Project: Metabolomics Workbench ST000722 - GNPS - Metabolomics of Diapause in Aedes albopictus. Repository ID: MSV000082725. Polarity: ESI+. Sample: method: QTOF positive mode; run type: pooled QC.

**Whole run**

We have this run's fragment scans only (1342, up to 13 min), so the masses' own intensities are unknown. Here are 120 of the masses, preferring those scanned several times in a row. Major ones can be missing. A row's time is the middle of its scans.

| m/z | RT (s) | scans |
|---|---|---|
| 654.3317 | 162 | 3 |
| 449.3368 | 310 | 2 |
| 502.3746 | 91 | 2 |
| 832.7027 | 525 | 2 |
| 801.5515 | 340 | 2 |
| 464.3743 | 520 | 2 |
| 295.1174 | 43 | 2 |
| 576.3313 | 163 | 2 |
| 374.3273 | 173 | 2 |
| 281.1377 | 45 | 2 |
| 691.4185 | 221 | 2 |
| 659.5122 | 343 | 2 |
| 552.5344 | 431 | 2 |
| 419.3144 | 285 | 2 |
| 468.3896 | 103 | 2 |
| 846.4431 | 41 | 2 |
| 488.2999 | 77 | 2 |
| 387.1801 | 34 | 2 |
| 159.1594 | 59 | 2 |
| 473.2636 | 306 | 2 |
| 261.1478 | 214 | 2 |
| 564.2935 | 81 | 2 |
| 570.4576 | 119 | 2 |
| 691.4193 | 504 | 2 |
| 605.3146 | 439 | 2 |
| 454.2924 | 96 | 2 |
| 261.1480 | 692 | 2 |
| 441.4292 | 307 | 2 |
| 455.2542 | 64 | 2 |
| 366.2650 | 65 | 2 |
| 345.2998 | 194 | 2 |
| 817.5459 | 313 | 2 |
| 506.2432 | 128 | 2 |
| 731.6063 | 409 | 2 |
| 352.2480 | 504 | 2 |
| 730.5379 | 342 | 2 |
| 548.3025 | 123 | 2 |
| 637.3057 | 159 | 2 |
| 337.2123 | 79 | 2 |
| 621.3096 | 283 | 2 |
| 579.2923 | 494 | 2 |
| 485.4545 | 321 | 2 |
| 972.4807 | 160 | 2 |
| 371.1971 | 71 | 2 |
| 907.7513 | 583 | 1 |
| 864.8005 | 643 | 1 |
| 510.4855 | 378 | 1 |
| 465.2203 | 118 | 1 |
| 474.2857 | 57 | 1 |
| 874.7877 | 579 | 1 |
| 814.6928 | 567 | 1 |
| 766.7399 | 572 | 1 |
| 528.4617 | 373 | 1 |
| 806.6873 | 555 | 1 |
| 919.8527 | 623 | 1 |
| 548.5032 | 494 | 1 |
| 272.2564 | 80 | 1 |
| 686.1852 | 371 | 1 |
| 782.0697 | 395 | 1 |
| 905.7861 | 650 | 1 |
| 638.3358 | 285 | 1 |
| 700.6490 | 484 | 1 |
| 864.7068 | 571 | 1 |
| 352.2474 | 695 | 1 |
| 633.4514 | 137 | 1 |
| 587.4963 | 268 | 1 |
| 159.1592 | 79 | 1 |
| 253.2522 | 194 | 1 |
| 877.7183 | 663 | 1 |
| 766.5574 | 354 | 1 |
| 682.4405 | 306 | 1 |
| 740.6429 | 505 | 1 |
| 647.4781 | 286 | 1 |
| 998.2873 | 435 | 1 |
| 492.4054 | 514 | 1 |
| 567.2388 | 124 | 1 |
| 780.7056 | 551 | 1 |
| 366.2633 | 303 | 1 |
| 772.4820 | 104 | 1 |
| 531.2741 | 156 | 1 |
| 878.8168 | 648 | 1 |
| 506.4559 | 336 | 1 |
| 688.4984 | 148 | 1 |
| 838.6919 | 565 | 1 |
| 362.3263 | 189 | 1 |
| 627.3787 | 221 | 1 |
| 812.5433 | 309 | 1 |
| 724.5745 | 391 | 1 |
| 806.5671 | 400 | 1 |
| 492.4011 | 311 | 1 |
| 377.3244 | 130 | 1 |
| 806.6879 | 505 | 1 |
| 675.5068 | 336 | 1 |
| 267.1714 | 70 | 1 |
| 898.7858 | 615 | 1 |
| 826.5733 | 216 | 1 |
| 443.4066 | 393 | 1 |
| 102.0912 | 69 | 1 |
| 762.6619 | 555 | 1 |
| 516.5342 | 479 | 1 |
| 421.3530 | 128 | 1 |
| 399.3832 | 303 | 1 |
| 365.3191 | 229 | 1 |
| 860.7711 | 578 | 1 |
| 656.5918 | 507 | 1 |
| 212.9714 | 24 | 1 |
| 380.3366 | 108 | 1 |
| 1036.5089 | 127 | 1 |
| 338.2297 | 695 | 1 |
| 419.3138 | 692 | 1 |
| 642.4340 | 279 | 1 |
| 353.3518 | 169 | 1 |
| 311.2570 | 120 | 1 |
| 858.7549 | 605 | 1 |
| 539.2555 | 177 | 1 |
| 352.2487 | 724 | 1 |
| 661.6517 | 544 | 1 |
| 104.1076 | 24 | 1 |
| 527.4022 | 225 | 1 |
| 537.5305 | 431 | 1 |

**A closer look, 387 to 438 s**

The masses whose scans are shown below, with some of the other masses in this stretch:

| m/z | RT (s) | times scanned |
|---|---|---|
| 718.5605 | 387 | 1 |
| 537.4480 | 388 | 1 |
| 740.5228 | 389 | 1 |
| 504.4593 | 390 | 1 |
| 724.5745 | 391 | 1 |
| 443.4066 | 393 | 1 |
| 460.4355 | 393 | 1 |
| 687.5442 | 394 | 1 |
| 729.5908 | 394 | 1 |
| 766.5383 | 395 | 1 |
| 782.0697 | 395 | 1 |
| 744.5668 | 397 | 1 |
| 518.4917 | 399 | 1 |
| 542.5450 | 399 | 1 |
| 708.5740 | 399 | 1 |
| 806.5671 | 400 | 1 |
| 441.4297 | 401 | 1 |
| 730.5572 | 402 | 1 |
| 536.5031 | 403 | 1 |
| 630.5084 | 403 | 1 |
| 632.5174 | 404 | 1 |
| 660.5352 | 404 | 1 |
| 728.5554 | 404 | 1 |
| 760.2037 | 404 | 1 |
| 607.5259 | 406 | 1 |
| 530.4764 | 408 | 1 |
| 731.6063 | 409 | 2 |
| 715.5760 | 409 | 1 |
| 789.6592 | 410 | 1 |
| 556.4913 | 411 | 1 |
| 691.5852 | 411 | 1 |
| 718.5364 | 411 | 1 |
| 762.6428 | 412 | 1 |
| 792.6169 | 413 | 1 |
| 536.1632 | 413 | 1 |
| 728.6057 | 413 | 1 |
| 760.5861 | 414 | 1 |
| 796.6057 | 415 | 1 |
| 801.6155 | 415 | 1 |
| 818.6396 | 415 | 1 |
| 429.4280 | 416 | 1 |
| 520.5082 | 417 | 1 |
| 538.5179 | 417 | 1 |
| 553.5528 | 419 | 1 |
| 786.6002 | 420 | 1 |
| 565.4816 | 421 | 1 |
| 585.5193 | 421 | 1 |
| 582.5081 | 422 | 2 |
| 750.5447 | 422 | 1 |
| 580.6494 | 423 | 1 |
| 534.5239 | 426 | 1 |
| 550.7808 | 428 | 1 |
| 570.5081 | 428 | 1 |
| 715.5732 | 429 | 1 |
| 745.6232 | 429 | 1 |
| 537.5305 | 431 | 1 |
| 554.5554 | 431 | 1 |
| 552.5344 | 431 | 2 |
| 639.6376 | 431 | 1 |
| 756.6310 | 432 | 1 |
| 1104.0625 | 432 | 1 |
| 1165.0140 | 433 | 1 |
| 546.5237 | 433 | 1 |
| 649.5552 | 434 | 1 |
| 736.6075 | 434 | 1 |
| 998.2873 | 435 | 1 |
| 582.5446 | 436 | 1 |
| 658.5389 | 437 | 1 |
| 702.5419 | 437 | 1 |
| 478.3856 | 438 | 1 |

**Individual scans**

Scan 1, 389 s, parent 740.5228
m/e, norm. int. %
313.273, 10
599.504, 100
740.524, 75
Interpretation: Ion formula C41H75NO8P+; adduct and structure open. Confidence 1.00. Likely class: Glycerophospholipids.
Peaks: 313.273 = C19H37O3+ | 599.504 = C39H67O4+ | 740.524 = precursor

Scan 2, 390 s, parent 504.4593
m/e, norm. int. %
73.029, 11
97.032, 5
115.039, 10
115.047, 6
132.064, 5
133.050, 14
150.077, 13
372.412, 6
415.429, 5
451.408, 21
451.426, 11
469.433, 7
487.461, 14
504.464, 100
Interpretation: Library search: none. Formula: undetermined. By mass alone: 115.039 C5H7O3+, 73.029 C3H5O2+.

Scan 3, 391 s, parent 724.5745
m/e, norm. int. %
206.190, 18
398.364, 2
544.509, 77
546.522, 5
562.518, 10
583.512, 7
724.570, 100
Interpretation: Tentatively the lipid HexCer 36:3;O2 (C42H77NO8, [M+H]+). Confidence 0.68.
Peaks: 206.190 = C14H24N+ | 544.509 = C36H66NO2+ | 546.522 = C36H68NO2+ | 562.518 = C36H68NO3+ | 583.512 = C39H67O3+ | 724.570 = precursor

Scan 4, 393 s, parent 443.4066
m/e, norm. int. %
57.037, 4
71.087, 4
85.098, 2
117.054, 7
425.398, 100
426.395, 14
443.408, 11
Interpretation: Tentative composition C27H55O4+.
Peaks: 117.054 = C5H9O3+ | 425.398 = C27H53O3+ | 443.408 = precursor

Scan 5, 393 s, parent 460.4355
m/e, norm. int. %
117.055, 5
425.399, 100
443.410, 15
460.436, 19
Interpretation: Tentative composition C27H58NO4+. Confidence 0.78. Likely class: Glycerolipids.
Peaks: 117.055 = C5H9O3+ | 425.399 = C27H53O3+ | 443.410 = C27H55O4+ | 460.436 = precursor

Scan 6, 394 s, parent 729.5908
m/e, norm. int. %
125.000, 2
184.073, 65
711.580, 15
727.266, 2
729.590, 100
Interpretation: sphingomyelin; SM 36:2;O2; C41H81N2O6P; [M+H]+.
Peaks: 184.073 = C5H15NO4P+ | 711.580 = C41H80N2O5P+ | 729.590 = precursor

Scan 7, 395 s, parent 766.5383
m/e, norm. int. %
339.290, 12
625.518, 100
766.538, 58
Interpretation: Ion formula C43H77NO8P+; adduct and structure open. Confidence 1.00. Likely class: Glycerophospholipids.
Peaks: 339.290 = C21H39O3+ | 625.518 = C41H69O4+ | 766.538 = precursor

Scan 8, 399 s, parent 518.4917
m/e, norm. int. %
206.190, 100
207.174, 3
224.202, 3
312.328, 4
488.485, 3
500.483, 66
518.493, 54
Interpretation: Ion formula C34H64NO2+; adduct and structure open. Confidence 1.00. Likely class: Fatty Acyls.
Peaks: 206.190 = C14H24N+ | 312.328 = C20H42NO+ | 500.483 = C34H62NO+ | 518.493 = precursor

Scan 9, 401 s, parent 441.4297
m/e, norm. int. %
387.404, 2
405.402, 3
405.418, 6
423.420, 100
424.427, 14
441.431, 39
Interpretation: Likely formula C28H56O3 ([M+H]+, ion C28H57O3+). Confidence 0.99. Likely class: Fatty Acyls.
Peaks: 423.420 = C28H55O2+ | 441.431 = precursor

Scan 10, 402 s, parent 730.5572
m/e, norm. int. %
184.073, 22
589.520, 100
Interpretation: Tentative composition C42H77NNaO7+. Another ion of the same compound would help confirm this. Confidence 0.90.

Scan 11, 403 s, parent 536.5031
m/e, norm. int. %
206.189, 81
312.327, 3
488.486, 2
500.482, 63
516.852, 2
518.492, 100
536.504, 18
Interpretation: Probably Cer 34:2;O2, C34H65NO3, as [M+H]+. Confidence 0.87.
Peaks: 206.189 = C14H24N+ | 500.482 = C34H62NO+ | 518.492 = C34H64NO2+ | 536.504 = precursor

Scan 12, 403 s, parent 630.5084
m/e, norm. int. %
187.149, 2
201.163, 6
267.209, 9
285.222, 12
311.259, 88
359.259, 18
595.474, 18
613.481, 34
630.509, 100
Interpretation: diacylglycerol; DG 16:1_20:5; C39H64O5; [M+NH4]+. Double-bond positions are not determined.
Peaks: 201.163 = C15H21+ | 267.209 = C20H27+ | 285.222 = C20H29O+ | 311.259 = C19H35O3+ | 359.259 = C23H35O3+ | 595.474 = C39H63O4+ | 613.481 = C39H65O5+

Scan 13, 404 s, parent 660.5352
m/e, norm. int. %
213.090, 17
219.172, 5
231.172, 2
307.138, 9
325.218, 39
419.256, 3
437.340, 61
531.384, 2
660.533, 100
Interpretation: Likely formula C44H66O3 ([M+NH4]+, ion C44H70NO3+). Confidence 0.70.
Candidates for C44H66O3 [M+NH4]+, with the chance of each: CC(C)(C)CC(C)(C)c1ccc(O)c(Cc2cc(C(C)(C)CC(C)(C)C)cc(Cc3cc(C(C)(C)CC(C)(C)C)ccc3O)c2O)c1 0.20 | 2,6-bis[(2-hydroxy-5-octylphenyl)methyl]-4-octylphenol, CCCCCCCCc1ccc(O)c(Cc2cc(CCCCCCCC)cc(Cc3cc(CCCCCCCC)ccc3O)c2O)c1 0.03 | CC(C)(C)CC(C)(C)c1ccc(OC(C)(Oc2ccc(C(C)(C)CC(C)(C)C)cc2)Oc2ccc(C(C)(C)CC(C)(C)C)cc2)cc1 0.03 | not listed 0.74
Peaks: 213.090 = C14H13O2+ | 325.218 = C22H29O2+ | 419.256 = C28H35O3+ | 437.340 = C30H45O2+ | 660.533 = precursor

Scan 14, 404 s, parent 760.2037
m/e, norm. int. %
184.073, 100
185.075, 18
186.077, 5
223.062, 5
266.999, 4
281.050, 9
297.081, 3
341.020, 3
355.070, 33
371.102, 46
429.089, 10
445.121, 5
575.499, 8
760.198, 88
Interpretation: Reads as siloxane background ion. A better scan would help confirm this. Confidence 0.93.

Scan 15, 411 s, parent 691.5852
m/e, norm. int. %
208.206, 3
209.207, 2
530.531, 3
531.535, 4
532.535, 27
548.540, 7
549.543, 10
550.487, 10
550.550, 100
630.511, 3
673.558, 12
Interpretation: Reads as inorganic or metal-containing ion. Confidence 0.80.

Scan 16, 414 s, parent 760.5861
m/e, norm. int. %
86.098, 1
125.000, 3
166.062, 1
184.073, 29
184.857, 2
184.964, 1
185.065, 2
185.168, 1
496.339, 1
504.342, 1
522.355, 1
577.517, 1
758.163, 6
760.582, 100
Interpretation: Lipid: PC 34:1 (C42H82NO8P, [M+H]+). Sum composition; the individual chains are not resolved.
Peaks: 125.000 = C2H6O4P+ | 184.073 = C5H15NO4P+ | 496.339 = C24H51NO7P+ | 577.517 = C37H69O4+ | 760.582 = precursor

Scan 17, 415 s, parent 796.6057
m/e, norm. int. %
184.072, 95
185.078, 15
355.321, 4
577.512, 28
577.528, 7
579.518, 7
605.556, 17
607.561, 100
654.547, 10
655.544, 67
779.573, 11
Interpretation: PG 36:0, C42H83O10P, [M+NH4]+; phosphatidylglycerol (or its isomer BMP) by its class-specific fragments. Sum composition; the individual chains are not resolved.
Peaks: 577.528 = C34H74O4P+ | 654.547 = C35H77NO7P+ | 655.544 = C39H76O5P+

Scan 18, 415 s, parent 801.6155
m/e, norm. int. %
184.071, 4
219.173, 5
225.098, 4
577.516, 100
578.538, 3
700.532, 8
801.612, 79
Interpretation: Tentative composition C44H86N2O8P+. Another ion of the same compound would help confirm this.

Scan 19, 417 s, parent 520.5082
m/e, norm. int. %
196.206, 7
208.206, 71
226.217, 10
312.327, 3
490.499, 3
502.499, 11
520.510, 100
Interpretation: Ion formula C34H66NO2+; adduct and structure open. Confidence 1.00. Likely class: Sphingolipids.
Peaks: 196.206 = C13H26N+ | 208.206 = C14H26N+ | 226.217 = C14H28NO+ | 490.499 = C33H64NO+ | 502.499 = C34H64NO+ | 520.510 = precursor

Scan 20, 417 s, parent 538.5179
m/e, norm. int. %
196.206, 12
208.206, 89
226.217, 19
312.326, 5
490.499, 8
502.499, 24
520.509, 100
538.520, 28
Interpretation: Tentatively the lipid Cer 34:1;O2 (C34H67NO3, [M+H]+). Confidence 0.67.
Peaks: 196.206 = C13H26N+ | 208.206 = C14H26N+ | 226.217 = C14H28NO+ | 312.326 = C20H42NO+ | 490.499 = C33H64NO+ | 502.499 = C34H64NO+ | 520.509 = C34H66NO2+ | 538.520 = precursor

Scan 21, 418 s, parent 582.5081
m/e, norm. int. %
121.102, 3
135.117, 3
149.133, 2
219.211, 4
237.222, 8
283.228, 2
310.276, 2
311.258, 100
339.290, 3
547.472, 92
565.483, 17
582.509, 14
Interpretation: DG 16:1_16:1, C35H64O5, [M+NH4]+; diacylglycerol by its class-specific fragments. Double-bond positions are not determined.
Peaks: 219.211 = C16H27+ | 237.222 = C16H29O+ | 311.258 = C19H35O3+ | 547.472 = C35H63O4+ | 565.483 = C35H65O5+ | 582.509 = precursor

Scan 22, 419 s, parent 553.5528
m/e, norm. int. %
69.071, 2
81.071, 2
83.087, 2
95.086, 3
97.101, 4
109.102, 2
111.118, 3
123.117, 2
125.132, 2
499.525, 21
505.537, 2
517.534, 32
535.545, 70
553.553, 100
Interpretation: Likely formula C36H72O3 ([M+H]+, ion C36H73O3+). Confidence 0.79.
Peaks: 95.086 = C7H11+ | 97.101 = C7H13+ | 499.525 = C36H67+ | 517.534 = C36H69O+ | 535.545 = C36H71O2+ | 553.553 = precursor

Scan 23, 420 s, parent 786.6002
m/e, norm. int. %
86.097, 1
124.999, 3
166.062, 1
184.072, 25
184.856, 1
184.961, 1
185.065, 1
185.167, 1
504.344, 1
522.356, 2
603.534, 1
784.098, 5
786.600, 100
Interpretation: PC 36:2, C44H84NO8P, [M+H]+; phosphatidylcholine by its class-specific fragments.
Peaks: 86.097 = C5H12N+ | 124.999 = C2H6O4P+ | 184.072 = C5H15NO4P+ | 504.344 = C26H51NO6P+ | 522.356 = C26H53NO7P+ | 786.600 = precursor

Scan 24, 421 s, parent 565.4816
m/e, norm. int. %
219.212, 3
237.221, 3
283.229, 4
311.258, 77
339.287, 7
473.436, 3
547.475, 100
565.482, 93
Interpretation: Appears at about the same time as scan 21, and the two masses fit one molecule, C35H64O5, as [M+NH4]+ there and [M+H]+ here. That would make the ion C35H65O5+.
Peaks: 311.258 = C19H35O3+ | 547.475 = C35H63O4+ | 565.482 = precursor

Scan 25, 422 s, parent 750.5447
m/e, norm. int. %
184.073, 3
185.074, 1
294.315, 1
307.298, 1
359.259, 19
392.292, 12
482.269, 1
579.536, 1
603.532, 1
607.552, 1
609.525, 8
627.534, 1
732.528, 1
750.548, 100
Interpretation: Ion formula C43H77NO7P+; adduct and structure open. Confidence 1.00. Likely class: Glycerophospholipids.
Peaks: 184.073 = C5H15NO4P+ | 294.315 = C20H40N+ | 359.259 = C23H35O3+ | 392.292 = C20H43NO4P+ | 482.269 = C25H41NO6P+ | 603.532 = C39H71O4+ | 609.525 = C41H69O3+ | 732.528 = C43H75NO6P+ | 750.548 = precursor

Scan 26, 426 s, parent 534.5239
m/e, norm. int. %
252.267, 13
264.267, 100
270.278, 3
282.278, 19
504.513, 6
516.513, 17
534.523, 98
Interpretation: Ion formula C35H68NO2+; adduct and structure open. Confidence 1.00. Likely class: Sphingolipids.
Peaks: 252.267 = C17H34N+ | 264.267 = C18H34N+ | 282.278 = C18H36NO+ | 504.513 = C34H66NO+ | 516.513 = C35H66NO+ | 534.523 = precursor

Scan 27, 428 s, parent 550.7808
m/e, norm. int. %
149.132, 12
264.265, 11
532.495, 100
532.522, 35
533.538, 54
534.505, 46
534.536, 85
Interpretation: Reads as inorganic or metal-containing ion. Confidence 0.65.

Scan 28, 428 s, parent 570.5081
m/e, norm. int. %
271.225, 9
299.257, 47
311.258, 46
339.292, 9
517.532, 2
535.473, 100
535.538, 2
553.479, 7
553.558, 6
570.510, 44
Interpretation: diacylglycerol; DG 15:0_16:1; C34H64O5; [M+NH4]+.
Peaks: 271.225 = C16H31O3+ | 299.257 = C18H35O3+ | 311.258 = C19H35O3+ | 535.473 = C34H63O4+ | 553.479 = C34H65O5+ | 570.510 = precursor

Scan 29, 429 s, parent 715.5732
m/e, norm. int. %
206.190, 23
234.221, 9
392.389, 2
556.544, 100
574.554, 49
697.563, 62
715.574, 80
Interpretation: Likely formula C40H79N2O6P ([M+H]+, ion C40H80N2O6P+). Confidence 0.98. Likely class: Organic phosphoric acids and derivatives.
Peaks: 206.190 = C14H24N+ | 234.221 = C16H28N+ | 556.544 = C38H70NO+ | 574.554 = C38H72NO2+ | 697.563 = C40H78N2O5P+ | 715.574 = precursor

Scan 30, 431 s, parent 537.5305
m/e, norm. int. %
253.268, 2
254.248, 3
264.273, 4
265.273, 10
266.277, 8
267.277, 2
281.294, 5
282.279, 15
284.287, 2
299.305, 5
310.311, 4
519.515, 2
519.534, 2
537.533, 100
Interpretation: Tentative composition C34H69N2O2+.

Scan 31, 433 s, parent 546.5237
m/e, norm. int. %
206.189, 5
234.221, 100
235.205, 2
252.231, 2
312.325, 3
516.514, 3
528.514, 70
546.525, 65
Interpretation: Ion formula C36H68NO2+; adduct and structure open. Another ion of the same compound would help confirm this. Confidence 0.92.
Peaks: 234.221 = C16H28N+ | 528.514 = C36H66NO+ | 546.525 = precursor

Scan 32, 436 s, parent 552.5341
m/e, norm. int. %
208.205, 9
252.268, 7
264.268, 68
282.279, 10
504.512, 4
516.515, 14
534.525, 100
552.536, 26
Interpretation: Level 3: Cer 18:1;O2/17:0 | C35H69NO3 | [M+H]+.
Peaks: 208.205 = C14H26N+ | 252.268 = C17H34N+ | 264.268 = C18H34N+ | 282.279 = C18H36NO+ | 516.515 = C35H66NO+ | 534.525 = C35H68NO2+ | 552.536 = precursor

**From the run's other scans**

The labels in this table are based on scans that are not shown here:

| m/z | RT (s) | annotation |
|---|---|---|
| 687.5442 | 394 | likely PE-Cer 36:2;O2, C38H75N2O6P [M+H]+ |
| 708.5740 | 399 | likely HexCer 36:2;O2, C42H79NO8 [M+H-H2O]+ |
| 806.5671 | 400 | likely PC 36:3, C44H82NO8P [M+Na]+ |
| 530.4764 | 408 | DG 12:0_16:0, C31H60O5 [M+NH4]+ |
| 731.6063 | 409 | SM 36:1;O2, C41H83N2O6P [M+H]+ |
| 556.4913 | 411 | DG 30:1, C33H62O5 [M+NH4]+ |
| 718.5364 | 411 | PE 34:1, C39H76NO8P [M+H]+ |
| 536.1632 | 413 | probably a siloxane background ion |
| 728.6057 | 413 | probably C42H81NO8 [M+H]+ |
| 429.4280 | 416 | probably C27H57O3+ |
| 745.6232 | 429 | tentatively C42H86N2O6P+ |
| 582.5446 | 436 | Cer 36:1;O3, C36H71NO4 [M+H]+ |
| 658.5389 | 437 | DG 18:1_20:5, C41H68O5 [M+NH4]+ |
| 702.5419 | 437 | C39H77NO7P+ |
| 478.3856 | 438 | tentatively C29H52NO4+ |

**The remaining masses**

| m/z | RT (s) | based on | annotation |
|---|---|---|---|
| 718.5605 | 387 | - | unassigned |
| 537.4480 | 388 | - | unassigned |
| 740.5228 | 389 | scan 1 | C41H75NO8P+ |
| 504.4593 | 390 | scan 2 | unassigned |
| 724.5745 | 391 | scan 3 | tentatively HexCer 36:3;O2, C42H77NO8 [M+H]+ |
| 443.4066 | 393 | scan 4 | tentatively C27H55O4+ |
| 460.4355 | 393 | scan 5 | tentatively C27H58NO4+ |
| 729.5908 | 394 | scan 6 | SM 36:2;O2, C41H81N2O6P [M+H]+ |
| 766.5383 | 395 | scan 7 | C43H77NO8P+ |
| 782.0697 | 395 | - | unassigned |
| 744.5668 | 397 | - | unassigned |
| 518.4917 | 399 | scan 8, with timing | probably [M+H-H2O]+ of the molecule that gives 536.5031 (likely Cer 34:2;O2) |
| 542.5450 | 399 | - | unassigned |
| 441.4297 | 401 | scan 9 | probably C28H56O3 [M+H]+ |
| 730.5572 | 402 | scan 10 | tentatively C42H77NNaO7+ |
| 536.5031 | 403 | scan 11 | likely Cer 34:2;O2, C34H65NO3 [M+H]+ |
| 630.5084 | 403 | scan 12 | DG 16:1_20:5, C39H64O5 [M+NH4]+ |
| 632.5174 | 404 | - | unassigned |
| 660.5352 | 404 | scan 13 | probably C44H66O3 [M+NH4]+ |
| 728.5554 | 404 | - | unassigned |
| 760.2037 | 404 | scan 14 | probably a siloxane background ion |
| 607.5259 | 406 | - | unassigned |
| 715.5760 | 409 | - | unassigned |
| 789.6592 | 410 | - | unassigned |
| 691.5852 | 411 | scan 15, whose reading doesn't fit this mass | unassigned |
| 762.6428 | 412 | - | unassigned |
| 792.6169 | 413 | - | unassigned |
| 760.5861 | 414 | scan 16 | PC 34:1, C42H82NO8P [M+H]+ |
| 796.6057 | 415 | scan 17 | PG 36:0 or its isomer BMP, C42H83O10P [M+NH4]+ |
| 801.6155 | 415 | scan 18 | tentatively C44H86N2O8P+ |
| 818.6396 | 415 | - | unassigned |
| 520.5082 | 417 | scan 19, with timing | probably [M+H-H2O]+ of the molecule that gives 538.5179 (tentatively Cer 34:1;O2) |
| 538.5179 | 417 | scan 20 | tentatively Cer 34:1;O2, C34H67NO3 [M+H]+ |
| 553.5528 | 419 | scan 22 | probably C36H72O3 [M+H]+ |
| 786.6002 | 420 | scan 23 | PC 36:2, C44H84NO8P [M+H]+ |
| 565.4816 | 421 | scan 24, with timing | probably [M+H]+ of the molecule that gives 582.5081 (DG 16:1_16:1) |
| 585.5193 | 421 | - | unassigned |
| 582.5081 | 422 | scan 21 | DG 16:1_16:1, C35H64O5 [M+NH4]+ |
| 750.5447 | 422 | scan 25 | C43H77NO7P+ |
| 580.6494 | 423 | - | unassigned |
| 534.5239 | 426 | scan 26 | C35H68NO2+ |
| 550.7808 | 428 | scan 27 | probably an inorganic or metal-containing ion |
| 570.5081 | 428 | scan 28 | DG 15:0_16:1, C34H64O5 [M+NH4]+ |
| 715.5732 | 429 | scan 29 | probably C40H79N2O6P [M+H]+ |
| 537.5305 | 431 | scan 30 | tentatively C34H69N2O2+ |
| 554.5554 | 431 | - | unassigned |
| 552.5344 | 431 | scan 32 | Cer 18:1;O2/17:0, C35H69NO3 [M+H]+ |
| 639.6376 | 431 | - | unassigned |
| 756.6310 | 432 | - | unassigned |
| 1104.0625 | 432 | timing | probably [2M+H]+ of the molecule that gives 552.5344 (Cer 18:1;O2/17:0) |
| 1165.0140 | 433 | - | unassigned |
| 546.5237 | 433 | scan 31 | probably C36H68NO2+ |
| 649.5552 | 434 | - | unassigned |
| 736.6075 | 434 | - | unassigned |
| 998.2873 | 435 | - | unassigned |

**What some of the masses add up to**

- At 403 s, 2 masses probably come from one molecule, likely Cer 34:2;O2 (C34H65NO3): 536.5031 [M+H]+ and 518.4917 [M+H-H2O]+.
- At 417 s, 2 masses probably come from one molecule, tentatively Cer 34:1;O2 (C34H67NO3): 538.5179 [M+H]+ and 520.5082 [M+H-H2O]+.
- At 422 s, 2 masses probably come from one molecule, DG 16:1_16:1 (C35H64O5): 582.5081 [M+NH4]+ and 565.4816 [M+H]+.
- At 431 s, 2 masses probably come from one molecule, Cer 18:1;O2/17:0 (C35H69NO3): 552.5344 [M+H]+ and 1104.0625 [2M+H]+.